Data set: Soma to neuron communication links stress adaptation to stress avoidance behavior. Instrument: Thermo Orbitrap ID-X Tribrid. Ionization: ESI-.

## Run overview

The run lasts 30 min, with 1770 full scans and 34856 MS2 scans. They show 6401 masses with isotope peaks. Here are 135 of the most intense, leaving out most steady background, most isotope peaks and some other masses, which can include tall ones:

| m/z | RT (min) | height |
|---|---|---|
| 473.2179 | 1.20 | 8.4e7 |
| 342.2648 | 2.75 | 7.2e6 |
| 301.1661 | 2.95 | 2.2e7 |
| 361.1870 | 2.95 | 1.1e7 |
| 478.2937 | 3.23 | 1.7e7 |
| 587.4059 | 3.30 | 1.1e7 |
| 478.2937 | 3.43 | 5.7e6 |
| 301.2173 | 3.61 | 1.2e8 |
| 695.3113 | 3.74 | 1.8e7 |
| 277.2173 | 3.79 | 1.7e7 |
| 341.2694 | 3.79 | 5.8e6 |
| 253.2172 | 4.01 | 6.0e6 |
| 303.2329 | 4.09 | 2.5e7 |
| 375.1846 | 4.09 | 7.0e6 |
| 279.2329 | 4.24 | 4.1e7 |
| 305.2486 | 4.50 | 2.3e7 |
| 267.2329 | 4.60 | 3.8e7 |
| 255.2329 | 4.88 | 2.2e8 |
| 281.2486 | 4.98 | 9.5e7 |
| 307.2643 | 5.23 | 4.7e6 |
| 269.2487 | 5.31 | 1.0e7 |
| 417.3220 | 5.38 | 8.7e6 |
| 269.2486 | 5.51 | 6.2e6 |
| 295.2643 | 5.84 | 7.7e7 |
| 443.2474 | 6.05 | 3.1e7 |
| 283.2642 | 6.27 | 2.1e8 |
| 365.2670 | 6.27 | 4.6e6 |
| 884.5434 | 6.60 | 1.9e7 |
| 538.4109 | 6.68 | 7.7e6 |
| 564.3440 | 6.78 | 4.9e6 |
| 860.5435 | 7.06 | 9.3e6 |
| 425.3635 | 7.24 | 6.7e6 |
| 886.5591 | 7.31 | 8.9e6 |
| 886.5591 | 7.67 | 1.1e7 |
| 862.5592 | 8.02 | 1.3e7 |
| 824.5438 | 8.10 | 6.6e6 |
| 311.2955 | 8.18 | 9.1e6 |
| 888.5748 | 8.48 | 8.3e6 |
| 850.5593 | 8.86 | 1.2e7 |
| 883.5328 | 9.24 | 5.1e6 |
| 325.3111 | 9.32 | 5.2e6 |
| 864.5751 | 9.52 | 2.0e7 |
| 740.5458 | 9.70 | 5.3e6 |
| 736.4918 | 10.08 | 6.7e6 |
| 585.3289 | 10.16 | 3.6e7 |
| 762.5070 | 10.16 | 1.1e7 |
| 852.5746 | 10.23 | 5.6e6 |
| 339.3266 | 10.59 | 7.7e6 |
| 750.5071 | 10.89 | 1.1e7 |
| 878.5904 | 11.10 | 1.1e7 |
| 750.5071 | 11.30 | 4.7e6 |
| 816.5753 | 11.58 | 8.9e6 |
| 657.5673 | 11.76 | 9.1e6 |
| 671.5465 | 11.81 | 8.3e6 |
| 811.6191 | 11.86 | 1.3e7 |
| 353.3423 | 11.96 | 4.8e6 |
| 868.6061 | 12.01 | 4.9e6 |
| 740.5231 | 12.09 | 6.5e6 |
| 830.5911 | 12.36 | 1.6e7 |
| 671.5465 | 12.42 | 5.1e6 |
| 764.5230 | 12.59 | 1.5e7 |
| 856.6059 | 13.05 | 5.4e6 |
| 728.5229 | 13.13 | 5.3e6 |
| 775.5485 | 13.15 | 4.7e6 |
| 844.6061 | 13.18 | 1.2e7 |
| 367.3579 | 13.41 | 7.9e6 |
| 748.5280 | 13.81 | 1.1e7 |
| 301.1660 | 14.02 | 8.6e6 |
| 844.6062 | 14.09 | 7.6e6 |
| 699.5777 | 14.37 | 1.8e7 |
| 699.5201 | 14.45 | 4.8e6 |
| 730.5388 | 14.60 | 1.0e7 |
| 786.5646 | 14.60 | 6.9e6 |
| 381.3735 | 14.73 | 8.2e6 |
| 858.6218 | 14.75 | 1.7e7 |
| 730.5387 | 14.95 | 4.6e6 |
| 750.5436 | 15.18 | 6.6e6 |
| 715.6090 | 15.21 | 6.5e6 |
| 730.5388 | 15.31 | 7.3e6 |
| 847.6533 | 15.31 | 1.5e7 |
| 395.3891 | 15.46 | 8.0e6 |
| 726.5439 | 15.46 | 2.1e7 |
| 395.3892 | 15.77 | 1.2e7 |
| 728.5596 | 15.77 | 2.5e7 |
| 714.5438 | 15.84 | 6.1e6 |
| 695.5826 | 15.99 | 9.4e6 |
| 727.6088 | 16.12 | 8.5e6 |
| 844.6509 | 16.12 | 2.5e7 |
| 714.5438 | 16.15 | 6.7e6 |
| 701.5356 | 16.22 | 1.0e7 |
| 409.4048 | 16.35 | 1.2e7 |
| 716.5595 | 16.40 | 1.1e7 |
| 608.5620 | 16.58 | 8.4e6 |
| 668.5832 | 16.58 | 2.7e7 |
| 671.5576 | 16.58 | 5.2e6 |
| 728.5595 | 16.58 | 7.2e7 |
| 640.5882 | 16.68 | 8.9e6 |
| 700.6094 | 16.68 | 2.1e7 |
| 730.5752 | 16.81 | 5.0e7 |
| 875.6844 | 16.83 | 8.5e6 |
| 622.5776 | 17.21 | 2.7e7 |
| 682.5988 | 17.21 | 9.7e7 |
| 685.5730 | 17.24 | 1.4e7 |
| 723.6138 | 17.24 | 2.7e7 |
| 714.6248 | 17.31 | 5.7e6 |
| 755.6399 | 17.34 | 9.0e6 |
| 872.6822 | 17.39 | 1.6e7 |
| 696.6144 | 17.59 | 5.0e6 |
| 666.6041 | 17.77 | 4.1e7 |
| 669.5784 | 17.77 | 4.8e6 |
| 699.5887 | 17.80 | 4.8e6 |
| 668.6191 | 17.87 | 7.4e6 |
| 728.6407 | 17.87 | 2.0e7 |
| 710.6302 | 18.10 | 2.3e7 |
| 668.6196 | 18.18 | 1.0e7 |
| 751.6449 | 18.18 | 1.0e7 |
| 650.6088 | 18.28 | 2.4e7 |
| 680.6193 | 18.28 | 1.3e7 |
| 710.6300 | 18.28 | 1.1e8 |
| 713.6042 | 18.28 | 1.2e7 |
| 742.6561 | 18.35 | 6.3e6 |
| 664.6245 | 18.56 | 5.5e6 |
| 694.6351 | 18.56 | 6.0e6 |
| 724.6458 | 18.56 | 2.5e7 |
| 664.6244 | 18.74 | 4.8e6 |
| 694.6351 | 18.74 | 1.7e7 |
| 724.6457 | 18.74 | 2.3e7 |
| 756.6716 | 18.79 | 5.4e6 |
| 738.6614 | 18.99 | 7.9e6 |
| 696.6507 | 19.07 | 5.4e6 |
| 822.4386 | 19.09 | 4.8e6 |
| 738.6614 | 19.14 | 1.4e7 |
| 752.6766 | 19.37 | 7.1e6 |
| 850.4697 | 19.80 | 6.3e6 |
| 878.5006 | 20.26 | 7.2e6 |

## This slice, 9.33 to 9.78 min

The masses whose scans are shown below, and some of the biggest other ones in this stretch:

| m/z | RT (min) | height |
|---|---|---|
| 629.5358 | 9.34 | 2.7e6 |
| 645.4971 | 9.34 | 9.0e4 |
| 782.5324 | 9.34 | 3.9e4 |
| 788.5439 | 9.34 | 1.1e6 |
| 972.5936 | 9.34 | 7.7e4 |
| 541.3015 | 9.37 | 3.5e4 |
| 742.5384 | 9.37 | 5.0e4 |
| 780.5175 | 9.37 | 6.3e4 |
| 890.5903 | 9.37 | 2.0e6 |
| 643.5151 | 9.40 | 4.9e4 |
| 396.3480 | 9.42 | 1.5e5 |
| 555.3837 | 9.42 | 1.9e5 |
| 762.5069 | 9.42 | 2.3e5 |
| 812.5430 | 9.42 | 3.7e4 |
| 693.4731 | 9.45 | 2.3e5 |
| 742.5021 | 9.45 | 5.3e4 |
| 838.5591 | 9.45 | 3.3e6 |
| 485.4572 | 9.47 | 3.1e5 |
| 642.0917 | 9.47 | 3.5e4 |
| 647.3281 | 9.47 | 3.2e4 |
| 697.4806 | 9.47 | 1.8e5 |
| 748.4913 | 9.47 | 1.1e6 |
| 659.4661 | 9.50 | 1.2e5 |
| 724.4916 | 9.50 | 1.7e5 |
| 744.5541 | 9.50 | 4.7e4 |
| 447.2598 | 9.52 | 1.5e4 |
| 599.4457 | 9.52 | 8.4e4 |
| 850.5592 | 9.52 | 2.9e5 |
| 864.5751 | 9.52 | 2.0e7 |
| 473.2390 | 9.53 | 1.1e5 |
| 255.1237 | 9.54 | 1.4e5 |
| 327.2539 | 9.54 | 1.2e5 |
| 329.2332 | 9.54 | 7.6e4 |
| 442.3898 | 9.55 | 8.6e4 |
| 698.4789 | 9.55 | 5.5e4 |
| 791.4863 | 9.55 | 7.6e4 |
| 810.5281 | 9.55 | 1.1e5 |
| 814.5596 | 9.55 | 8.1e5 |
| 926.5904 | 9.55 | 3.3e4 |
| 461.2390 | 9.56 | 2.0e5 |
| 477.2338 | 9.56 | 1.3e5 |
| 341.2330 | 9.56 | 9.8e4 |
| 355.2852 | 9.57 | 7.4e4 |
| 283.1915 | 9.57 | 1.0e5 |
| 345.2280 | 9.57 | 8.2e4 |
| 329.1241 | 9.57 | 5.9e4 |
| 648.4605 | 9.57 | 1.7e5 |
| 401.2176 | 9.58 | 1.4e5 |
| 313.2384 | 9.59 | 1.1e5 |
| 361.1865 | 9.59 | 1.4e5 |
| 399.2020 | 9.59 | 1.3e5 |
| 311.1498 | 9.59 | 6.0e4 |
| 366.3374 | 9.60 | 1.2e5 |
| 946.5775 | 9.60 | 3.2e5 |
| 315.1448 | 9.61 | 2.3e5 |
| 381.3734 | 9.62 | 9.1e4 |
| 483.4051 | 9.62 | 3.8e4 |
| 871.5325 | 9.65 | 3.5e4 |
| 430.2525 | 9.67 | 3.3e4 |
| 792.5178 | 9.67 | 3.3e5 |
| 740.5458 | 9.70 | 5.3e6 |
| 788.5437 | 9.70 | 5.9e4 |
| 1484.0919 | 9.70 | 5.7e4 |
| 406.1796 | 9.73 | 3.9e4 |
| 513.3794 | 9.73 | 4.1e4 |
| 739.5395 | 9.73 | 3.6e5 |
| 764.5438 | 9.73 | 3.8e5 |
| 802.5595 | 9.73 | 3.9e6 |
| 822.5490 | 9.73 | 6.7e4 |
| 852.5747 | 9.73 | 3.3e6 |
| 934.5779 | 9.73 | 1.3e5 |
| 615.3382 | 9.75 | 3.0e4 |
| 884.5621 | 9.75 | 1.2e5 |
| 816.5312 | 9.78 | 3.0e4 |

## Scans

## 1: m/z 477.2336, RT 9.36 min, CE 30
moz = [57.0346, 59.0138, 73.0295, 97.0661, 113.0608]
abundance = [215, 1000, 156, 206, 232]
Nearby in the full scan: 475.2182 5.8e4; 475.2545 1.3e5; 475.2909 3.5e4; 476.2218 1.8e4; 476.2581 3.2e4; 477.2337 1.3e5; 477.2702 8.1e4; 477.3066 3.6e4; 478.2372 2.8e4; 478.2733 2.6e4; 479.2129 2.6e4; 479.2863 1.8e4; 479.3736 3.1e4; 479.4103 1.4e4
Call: Best ion formula, uncertain: C22H37O11-. Estimated probability 0.68.
Annotated peaks: 113.0608 C6H9O2-; 97.0661 C6H9O-; 73.0295 C3H5O2-; 59.0138 C2H3O2-; 57.0346 C3H5O-

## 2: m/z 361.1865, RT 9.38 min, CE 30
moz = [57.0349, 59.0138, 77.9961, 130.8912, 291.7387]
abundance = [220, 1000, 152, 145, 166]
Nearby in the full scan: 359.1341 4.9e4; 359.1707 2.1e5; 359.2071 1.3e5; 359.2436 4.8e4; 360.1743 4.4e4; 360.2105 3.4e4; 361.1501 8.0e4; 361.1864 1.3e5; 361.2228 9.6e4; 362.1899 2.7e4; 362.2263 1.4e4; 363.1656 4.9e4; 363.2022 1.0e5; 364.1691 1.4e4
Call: Composition C17H29O8-; not identified further. Estimated probability 0.95.
Annotated peaks: 59.0138 C2H3O2-; 57.0349 C3H5O-

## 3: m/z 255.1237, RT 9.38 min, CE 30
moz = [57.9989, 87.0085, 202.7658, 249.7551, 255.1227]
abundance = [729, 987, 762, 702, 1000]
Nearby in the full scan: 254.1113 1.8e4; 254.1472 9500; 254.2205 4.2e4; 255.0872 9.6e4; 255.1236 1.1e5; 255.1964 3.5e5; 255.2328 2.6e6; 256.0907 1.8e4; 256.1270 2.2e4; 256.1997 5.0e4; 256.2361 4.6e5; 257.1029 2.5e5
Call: Best ion formula, uncertain: C13H19O5-. A better scan would help confirm this. The spectrum may be mixed.

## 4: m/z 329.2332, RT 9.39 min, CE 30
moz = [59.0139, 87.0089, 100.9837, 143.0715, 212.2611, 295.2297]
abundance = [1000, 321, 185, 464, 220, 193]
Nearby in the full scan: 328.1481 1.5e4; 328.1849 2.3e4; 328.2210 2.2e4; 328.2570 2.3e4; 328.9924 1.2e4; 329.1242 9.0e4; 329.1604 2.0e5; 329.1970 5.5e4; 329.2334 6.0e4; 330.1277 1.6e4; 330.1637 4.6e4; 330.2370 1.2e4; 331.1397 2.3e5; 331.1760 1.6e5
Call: Best ion formula, uncertain: C18H33O5-. Estimated probability 0.57. The spectrum may be mixed.
Annotated peaks: 143.0715 C7H11O3- loss of C11H22O2; 87.0089 C3H3O3-; 59.0139 C2H3O2-

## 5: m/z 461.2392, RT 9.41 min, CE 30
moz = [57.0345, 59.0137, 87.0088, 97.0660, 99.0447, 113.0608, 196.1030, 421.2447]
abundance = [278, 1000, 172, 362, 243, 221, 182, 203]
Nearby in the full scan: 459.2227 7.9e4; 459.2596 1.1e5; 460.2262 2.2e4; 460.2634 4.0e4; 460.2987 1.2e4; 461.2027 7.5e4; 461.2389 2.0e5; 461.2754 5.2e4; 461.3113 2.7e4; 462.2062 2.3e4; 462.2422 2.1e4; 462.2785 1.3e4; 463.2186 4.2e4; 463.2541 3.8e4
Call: Best ion formula, uncertain: C22H37O10-. Estimated probability 0.71.
Annotated peaks: 113.0608 C6H9O2-; 99.0447 C5H7O2-; 97.0660 C6H9O-; 87.0088 C3H3O3-; 59.0137 C2H3O2-; 57.0345 C3H5O-

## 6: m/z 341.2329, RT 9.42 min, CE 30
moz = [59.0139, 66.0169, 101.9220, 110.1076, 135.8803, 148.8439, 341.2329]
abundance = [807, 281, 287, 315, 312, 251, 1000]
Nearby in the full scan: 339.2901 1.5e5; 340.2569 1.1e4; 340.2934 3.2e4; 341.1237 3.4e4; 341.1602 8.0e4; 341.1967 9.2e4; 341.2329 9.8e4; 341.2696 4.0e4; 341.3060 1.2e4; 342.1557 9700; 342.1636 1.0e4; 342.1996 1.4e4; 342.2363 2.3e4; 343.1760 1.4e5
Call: Best ion formula, uncertain: C19H33O5-. The spectrum may be mixed.

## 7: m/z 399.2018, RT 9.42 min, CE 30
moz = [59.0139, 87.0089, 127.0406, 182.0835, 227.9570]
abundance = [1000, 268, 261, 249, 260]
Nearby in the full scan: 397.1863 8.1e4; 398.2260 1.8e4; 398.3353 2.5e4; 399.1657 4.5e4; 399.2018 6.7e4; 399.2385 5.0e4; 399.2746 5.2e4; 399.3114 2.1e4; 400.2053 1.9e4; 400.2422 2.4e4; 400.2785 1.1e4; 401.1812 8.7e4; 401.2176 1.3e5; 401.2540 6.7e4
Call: Composition C20H31O8-; not identified further. Estimated probability 0.90.
Annotated peaks: 127.0406 C6H7O3-; 87.0089 C3H3O3-; 59.0139 C2H3O2-

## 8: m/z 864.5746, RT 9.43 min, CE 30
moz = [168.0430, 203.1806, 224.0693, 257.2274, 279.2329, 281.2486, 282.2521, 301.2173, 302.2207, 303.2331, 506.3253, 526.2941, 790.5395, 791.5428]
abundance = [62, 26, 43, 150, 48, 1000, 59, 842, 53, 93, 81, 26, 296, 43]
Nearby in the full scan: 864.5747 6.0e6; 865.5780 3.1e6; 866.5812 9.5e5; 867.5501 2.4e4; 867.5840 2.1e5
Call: PC 18:1_20:5, C46H80NO8P, [M+CH3COO]-; phosphatidylcholine by its class-specific fragments.
Annotated peaks: 790.5395 C45H77NO8P- loss of C3H6O2; 506.3253 C25H49NO7P-; 303.2331 C20H31O2-; 301.2173 C20H29O2-; 281.2486 C18H33O2-; 279.2329 C18H31O2-; 257.2274 C19H29-; 224.0693 C7H15NO5P-; 168.0430 C4H11NO4P-

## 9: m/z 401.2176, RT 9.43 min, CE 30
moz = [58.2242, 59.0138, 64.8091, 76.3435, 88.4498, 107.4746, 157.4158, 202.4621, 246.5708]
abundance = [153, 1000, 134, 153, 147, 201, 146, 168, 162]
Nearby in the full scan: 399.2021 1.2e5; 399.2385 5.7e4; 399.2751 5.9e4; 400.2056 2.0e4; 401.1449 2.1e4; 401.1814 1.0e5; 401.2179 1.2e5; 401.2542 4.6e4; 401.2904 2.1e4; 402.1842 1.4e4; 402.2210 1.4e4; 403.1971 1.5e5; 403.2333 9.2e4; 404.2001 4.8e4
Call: Composition C20H33O8-; not identified further. A better scan would help confirm this. Much of the strong signal is not assigned to this ion. The spectrum may be mixed.

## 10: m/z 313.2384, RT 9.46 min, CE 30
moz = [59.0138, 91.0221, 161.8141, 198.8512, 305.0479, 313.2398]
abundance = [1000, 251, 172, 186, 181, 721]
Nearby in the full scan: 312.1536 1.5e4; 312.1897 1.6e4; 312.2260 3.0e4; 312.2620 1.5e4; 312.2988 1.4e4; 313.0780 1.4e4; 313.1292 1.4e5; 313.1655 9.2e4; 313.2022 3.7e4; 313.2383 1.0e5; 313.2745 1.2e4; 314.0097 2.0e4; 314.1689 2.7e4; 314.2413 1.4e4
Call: Composition C18H33O4-; not identified further. Estimated probability 0.93.
Annotated peaks: 313.2398 C18H33O4- (precursor); 59.0138 C2H3O2-

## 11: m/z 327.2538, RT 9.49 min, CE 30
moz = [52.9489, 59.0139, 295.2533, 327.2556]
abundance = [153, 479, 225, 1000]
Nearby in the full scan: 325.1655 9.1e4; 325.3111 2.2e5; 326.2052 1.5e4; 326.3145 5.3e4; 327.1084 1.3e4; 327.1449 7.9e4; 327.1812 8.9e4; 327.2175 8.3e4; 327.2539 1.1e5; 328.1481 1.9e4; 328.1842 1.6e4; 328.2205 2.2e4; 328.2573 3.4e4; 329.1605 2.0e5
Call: Composition C19H35O4-; not identified further. Estimated probability 0.95.
Annotated peaks: 327.2556 C19H35O4- (precursor); 59.0139 C2H3O2-

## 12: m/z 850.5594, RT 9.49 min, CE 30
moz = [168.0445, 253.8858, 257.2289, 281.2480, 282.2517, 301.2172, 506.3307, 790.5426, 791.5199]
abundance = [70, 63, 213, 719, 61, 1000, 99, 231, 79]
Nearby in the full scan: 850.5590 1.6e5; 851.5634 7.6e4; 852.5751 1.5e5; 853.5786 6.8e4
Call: Level 3: PC 18:1_20:5 | C46H80NO8P | [M+HCOO]-.
Annotated peaks: 301.2172 C20H29O2-; 281.2480 C18H33O2-; 168.0445 C11H6NO-

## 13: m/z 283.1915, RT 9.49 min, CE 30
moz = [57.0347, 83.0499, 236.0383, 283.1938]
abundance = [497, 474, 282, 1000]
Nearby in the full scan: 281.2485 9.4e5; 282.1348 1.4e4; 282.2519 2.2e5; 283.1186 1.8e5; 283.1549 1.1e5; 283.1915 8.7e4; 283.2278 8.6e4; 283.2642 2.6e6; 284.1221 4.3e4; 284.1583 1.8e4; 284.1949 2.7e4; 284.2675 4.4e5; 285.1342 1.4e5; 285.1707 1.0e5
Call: Composition C16H27O4-; not identified further. Estimated probability 0.90.
Annotated peaks: 283.1938 C16H27O4- (precursor); 83.0499 C5H7O-; 57.0347 C3H5O-

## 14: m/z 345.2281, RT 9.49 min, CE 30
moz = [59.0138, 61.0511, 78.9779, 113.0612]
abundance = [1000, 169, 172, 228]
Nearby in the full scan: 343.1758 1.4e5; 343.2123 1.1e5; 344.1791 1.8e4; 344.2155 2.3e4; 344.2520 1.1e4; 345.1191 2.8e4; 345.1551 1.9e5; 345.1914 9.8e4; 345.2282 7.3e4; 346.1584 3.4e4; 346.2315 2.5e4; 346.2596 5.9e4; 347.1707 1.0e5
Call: Composition C18H33O6-; not identified further. Estimated probability 0.93.
Annotated peaks: 113.0612 C6H9O2-; 59.0138 C2H3O2-

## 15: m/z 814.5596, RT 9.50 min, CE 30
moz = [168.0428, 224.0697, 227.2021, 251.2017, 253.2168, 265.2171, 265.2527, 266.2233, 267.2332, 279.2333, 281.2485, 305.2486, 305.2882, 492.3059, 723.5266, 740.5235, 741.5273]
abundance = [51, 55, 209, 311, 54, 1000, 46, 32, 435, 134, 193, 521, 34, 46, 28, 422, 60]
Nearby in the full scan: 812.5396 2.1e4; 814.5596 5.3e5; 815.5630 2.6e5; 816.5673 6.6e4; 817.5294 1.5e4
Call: phosphatidylcholine; PC 34:3; C42H78NO8P; [M+CH3COO]-.
Annotated peaks: 740.5235 C41H75NO8P- loss of C3H6O2; 305.2486 C20H33O2-; 281.2485 C18H33O2-; 279.2333 C18H31O2-; 267.2332 C17H31O2-; 265.2527 C18H33O-; 265.2171 C17H29O2-; 253.2168 C16H29O2-; 251.2017 C16H27O2-; 227.2021 C14H27O2-; 224.0697 C7H15NO5P-; 168.0428 C4H11NO4P-

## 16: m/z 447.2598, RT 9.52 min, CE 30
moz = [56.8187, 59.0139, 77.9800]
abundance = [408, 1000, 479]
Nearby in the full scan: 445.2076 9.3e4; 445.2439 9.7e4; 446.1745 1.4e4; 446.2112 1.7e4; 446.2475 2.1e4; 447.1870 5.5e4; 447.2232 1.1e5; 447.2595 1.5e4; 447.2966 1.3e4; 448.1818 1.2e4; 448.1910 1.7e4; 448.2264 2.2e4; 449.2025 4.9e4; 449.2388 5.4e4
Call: Composition C22H39O9-; not identified further. Another ion of the same compound would help confirm this. Estimated probability 0.92. The spectrum may be mixed.
Annotated peaks: 59.0139 C2H3O2-

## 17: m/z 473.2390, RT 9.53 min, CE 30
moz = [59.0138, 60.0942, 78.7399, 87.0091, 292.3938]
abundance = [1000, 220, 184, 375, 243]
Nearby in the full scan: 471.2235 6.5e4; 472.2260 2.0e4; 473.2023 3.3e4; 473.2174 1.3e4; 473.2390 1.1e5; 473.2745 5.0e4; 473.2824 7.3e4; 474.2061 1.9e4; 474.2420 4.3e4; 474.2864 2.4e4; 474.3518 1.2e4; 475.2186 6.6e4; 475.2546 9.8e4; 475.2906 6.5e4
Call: Best ion formula, uncertain: C23H37O10-. A better scan would help confirm this. Estimated probability 0.81. The spectrum may be mixed.
Annotated peaks: 87.0091 C3H3O3-; 59.0138 C2H3O2-

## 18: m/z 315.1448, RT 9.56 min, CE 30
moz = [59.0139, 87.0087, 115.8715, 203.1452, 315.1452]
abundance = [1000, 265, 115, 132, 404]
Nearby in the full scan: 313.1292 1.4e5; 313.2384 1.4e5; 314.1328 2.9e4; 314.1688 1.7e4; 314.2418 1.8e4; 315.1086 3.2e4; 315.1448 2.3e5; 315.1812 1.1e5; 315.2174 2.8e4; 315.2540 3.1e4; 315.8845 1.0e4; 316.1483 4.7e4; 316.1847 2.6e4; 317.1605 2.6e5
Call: Composition C15H23O7-; not identified further. A better scan would help confirm this. Estimated probability 0.91.
Annotated peaks: 315.1452 C15H23O7- (precursor); 87.0087 C3H3O3-; 59.0139 C2H3O2-

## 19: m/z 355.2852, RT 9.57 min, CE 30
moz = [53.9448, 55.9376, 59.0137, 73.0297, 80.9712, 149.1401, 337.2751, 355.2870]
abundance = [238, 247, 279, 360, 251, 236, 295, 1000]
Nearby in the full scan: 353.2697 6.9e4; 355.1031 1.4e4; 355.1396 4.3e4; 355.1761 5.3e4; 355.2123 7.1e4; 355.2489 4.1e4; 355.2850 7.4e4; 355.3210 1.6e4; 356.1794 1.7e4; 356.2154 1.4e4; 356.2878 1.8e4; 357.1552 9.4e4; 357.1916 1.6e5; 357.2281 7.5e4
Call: Composition C21H39O4-; not identified further. The spectrum may be mixed.

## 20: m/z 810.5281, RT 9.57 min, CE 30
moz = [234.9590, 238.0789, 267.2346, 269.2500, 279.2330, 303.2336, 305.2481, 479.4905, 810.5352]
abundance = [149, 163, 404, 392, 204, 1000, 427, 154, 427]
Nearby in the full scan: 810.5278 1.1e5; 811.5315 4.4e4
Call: Likely formula C44H78NO10P ([M-H]-, ion C44H77NO10P-). Estimated probability 0.71. Likely class: Glycerophospholipids. A better scan would help confirm this.
Annotated peaks: 810.5352 C44H77NO10P- (precursor); 305.2481 C20H33O2-; 303.2336 C20H31O2-; 279.2330 C18H31O2-

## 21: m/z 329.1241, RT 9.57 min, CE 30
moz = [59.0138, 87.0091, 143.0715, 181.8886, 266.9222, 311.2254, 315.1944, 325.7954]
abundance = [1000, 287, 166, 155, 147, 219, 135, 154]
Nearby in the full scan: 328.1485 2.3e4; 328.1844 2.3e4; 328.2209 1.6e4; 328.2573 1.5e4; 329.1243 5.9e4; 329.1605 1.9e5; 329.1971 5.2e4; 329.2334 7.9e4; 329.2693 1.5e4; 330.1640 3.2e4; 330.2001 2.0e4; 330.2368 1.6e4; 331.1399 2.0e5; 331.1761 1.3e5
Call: Composition C15H21O8-; not identified further. A better scan would help confirm this. Estimated probability 0.90. The spectrum may be mixed.
Annotated peaks: 143.0715 C7H11O3- loss of C8H10O5; 87.0091 C3H3O3-; 59.0138 C2H3O2-

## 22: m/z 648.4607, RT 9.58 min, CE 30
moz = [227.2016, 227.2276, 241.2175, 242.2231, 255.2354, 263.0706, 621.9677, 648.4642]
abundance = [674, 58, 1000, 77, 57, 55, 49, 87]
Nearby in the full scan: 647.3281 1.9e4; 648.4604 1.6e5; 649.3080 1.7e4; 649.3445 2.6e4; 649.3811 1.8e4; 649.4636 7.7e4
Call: Best ion formula, uncertain: C34H67NO8P-. Estimated probability 0.85. Likely class: Glycerophospholipids.
Annotated peaks: 648.4642 C34H67NO8P- (precursor); 241.2175 C15H29O2-; 227.2016 C14H27O2-

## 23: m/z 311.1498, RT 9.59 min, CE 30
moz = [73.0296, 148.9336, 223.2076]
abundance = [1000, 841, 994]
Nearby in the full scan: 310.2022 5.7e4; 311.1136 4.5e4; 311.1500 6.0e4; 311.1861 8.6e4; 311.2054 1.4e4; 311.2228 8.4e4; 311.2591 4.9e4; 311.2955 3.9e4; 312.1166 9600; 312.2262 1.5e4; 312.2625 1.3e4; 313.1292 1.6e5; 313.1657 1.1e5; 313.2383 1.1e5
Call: Best ion formula, uncertain: C16H23O6-. The spectrum may be mixed.

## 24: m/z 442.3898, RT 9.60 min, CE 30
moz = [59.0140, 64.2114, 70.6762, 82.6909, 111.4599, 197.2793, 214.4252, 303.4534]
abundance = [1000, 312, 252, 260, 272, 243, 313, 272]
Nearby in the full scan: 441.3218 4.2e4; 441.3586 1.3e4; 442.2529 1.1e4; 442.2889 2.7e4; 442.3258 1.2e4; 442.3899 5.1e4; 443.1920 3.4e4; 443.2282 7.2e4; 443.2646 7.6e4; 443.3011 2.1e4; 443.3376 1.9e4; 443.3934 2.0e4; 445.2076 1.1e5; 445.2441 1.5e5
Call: Best ion formula, uncertain: C26H52NO4-. A better scan would help confirm this. Much of the strong signal is not assigned to this ion.

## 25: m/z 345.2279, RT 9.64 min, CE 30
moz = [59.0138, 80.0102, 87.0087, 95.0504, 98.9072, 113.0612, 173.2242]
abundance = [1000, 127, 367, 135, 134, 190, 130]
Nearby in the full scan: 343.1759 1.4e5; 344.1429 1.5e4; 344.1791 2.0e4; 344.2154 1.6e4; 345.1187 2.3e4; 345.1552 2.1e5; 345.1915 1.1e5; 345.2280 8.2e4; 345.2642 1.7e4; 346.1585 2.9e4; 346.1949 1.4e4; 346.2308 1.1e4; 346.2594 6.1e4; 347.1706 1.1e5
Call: Best ion formula, uncertain: C18H33O6-. Estimated probability 0.85. The spectrum may be mixed.
Annotated peaks: 113.0612 C6H9O2-; 95.0504 C6H7O-; 87.0087 C3H3O3-; 59.0138 C2H3O2-

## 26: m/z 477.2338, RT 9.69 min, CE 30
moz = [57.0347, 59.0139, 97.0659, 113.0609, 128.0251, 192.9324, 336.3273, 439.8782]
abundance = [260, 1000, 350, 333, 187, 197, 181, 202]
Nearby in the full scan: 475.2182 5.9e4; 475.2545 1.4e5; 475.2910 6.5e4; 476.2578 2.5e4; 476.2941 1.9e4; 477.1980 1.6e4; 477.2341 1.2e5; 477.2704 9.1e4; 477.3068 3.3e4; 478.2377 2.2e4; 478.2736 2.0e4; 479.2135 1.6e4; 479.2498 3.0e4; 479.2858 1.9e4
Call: Best ion formula, uncertain: C22H37O11-. Estimated probability 0.68. The spectrum may be mixed.
Annotated peaks: 113.0609 C6H9O2-; 97.0659 C6H9O-; 59.0139 C2H3O2-; 57.0347 C3H5O-

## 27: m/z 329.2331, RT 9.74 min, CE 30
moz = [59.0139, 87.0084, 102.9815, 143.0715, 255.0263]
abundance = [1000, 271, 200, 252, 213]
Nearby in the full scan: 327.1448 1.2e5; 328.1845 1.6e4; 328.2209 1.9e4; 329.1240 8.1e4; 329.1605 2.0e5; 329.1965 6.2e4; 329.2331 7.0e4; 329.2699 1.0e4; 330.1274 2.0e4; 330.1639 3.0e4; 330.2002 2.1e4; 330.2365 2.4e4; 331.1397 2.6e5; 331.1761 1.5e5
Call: Composition C18H33O5-; not identified further. Estimated probability 0.98.
Annotated peaks: 143.0715 C7H11O3- loss of C11H22O2; 87.0084 C3H3O3-; 59.0139 C2H3O2-

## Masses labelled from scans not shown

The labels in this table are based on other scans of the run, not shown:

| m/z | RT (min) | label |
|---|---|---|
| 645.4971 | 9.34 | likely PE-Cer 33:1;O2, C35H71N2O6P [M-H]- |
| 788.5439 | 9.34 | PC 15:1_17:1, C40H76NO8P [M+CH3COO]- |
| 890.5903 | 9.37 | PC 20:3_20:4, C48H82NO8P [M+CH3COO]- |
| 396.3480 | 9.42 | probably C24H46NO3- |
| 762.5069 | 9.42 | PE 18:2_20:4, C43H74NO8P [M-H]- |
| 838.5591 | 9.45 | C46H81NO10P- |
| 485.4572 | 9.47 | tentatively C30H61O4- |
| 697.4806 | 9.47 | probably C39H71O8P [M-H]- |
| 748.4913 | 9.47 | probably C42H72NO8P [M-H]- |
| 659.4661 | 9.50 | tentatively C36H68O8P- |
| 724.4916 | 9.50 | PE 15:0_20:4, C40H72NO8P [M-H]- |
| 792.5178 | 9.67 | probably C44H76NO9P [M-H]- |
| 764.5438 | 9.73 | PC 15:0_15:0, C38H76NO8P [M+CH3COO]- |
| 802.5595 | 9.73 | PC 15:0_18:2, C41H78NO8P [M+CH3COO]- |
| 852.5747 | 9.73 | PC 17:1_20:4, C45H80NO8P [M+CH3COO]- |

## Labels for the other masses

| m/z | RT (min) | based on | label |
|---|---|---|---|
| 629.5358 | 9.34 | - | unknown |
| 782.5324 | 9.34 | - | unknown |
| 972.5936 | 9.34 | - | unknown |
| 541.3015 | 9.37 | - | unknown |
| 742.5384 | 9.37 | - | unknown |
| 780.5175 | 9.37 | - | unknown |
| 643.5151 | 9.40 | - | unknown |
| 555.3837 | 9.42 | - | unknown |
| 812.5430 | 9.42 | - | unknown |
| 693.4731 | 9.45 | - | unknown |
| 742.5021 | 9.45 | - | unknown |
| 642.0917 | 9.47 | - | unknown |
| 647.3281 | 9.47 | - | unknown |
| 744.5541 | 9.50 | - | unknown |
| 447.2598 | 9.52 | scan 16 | probably C22H39O9- (the spectrum may be mixed) |
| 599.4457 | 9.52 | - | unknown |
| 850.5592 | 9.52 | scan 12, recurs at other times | PC 18:1_20:5, C46H80NO8P [M+HCOO]- (perhaps background, or a peak's tail) |
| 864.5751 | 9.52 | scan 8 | PC 18:1_20:5, C46H80NO8P [M+CH3COO]- |
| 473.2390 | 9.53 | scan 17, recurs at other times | tentatively C23H37O10- (the spectrum may be mixed) (perhaps background, or a peak's tail) |
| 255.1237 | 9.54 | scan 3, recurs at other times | tentatively C13H19O5- (the spectrum may be mixed) (perhaps background, or a peak's tail) |
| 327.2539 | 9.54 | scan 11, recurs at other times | C19H35O4- (perhaps background, or a peak's tail) |
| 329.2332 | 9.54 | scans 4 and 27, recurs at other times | tentatively C18H33O5- (the spectrum may be mixed) (perhaps background, or a peak's tail) |
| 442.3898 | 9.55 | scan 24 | tentatively C26H52NO4- (the spectrum may be mixed) |
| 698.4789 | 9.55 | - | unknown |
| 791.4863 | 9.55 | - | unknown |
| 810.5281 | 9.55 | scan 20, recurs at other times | probably C44H78NO10P [M-H]- (perhaps background, or a peak's tail) |
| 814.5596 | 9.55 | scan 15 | PC 34:3, C42H78NO8P [M+CH3COO]- |
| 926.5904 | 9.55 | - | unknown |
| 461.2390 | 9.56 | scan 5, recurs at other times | tentatively C22H37O10- (perhaps background, or a peak's tail) |
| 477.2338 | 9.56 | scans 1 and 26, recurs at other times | tentatively C22H37O11- (perhaps background, or a peak's tail) |
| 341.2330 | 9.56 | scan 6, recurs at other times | tentatively C19H33O5- (the spectrum may be mixed) (perhaps background, or a peak's tail) |
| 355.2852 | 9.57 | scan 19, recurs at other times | probably C21H39O4- (the spectrum may be mixed) (perhaps background, or a peak's tail) |
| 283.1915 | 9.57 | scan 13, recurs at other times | C16H27O4- (perhaps background, or a peak's tail) |
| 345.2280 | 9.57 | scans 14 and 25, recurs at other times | C18H33O6- (perhaps background, or a peak's tail) |
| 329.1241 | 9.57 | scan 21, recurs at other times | probably C15H21O8- (the spectrum may be mixed) (perhaps background, or a peak's tail) |
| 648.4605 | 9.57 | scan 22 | tentatively C34H67NO8P- |
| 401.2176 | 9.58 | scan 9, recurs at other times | probably C20H33O8- (the spectrum may be mixed) (perhaps background, or a peak's tail) |
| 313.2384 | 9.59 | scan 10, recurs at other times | C18H33O4- (perhaps background, or a peak's tail) |
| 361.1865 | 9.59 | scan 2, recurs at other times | C17H29O8- (perhaps background, or a peak's tail) |
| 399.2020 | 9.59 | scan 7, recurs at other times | C20H31O8- (perhaps background, or a peak's tail) |
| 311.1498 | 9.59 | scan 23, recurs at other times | tentatively C16H23O6- (the spectrum may be mixed) (perhaps background, or a peak's tail) |
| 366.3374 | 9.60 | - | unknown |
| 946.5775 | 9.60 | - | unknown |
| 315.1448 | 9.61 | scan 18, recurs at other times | probably C15H23O7- (perhaps background, or a peak's tail) |
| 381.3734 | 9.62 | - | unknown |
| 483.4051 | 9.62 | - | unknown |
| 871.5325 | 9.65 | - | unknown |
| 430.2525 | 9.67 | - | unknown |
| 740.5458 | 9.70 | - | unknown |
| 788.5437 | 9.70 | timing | probably [M+HCOO]- of the molecule that gives 802.5595 (PC 15:0_18:2) |
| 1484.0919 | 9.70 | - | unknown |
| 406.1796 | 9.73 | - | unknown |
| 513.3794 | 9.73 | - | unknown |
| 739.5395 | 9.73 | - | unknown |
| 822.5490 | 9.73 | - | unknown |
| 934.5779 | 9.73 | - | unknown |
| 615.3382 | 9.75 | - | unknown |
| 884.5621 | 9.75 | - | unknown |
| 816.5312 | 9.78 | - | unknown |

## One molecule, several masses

- At 9.73 min, 2 masses probably come from one molecule, PC 15:0_18:2 (C41H78NO8P): 802.5595 [M+CH3COO]- and 788.5437 [M+HCOO]-.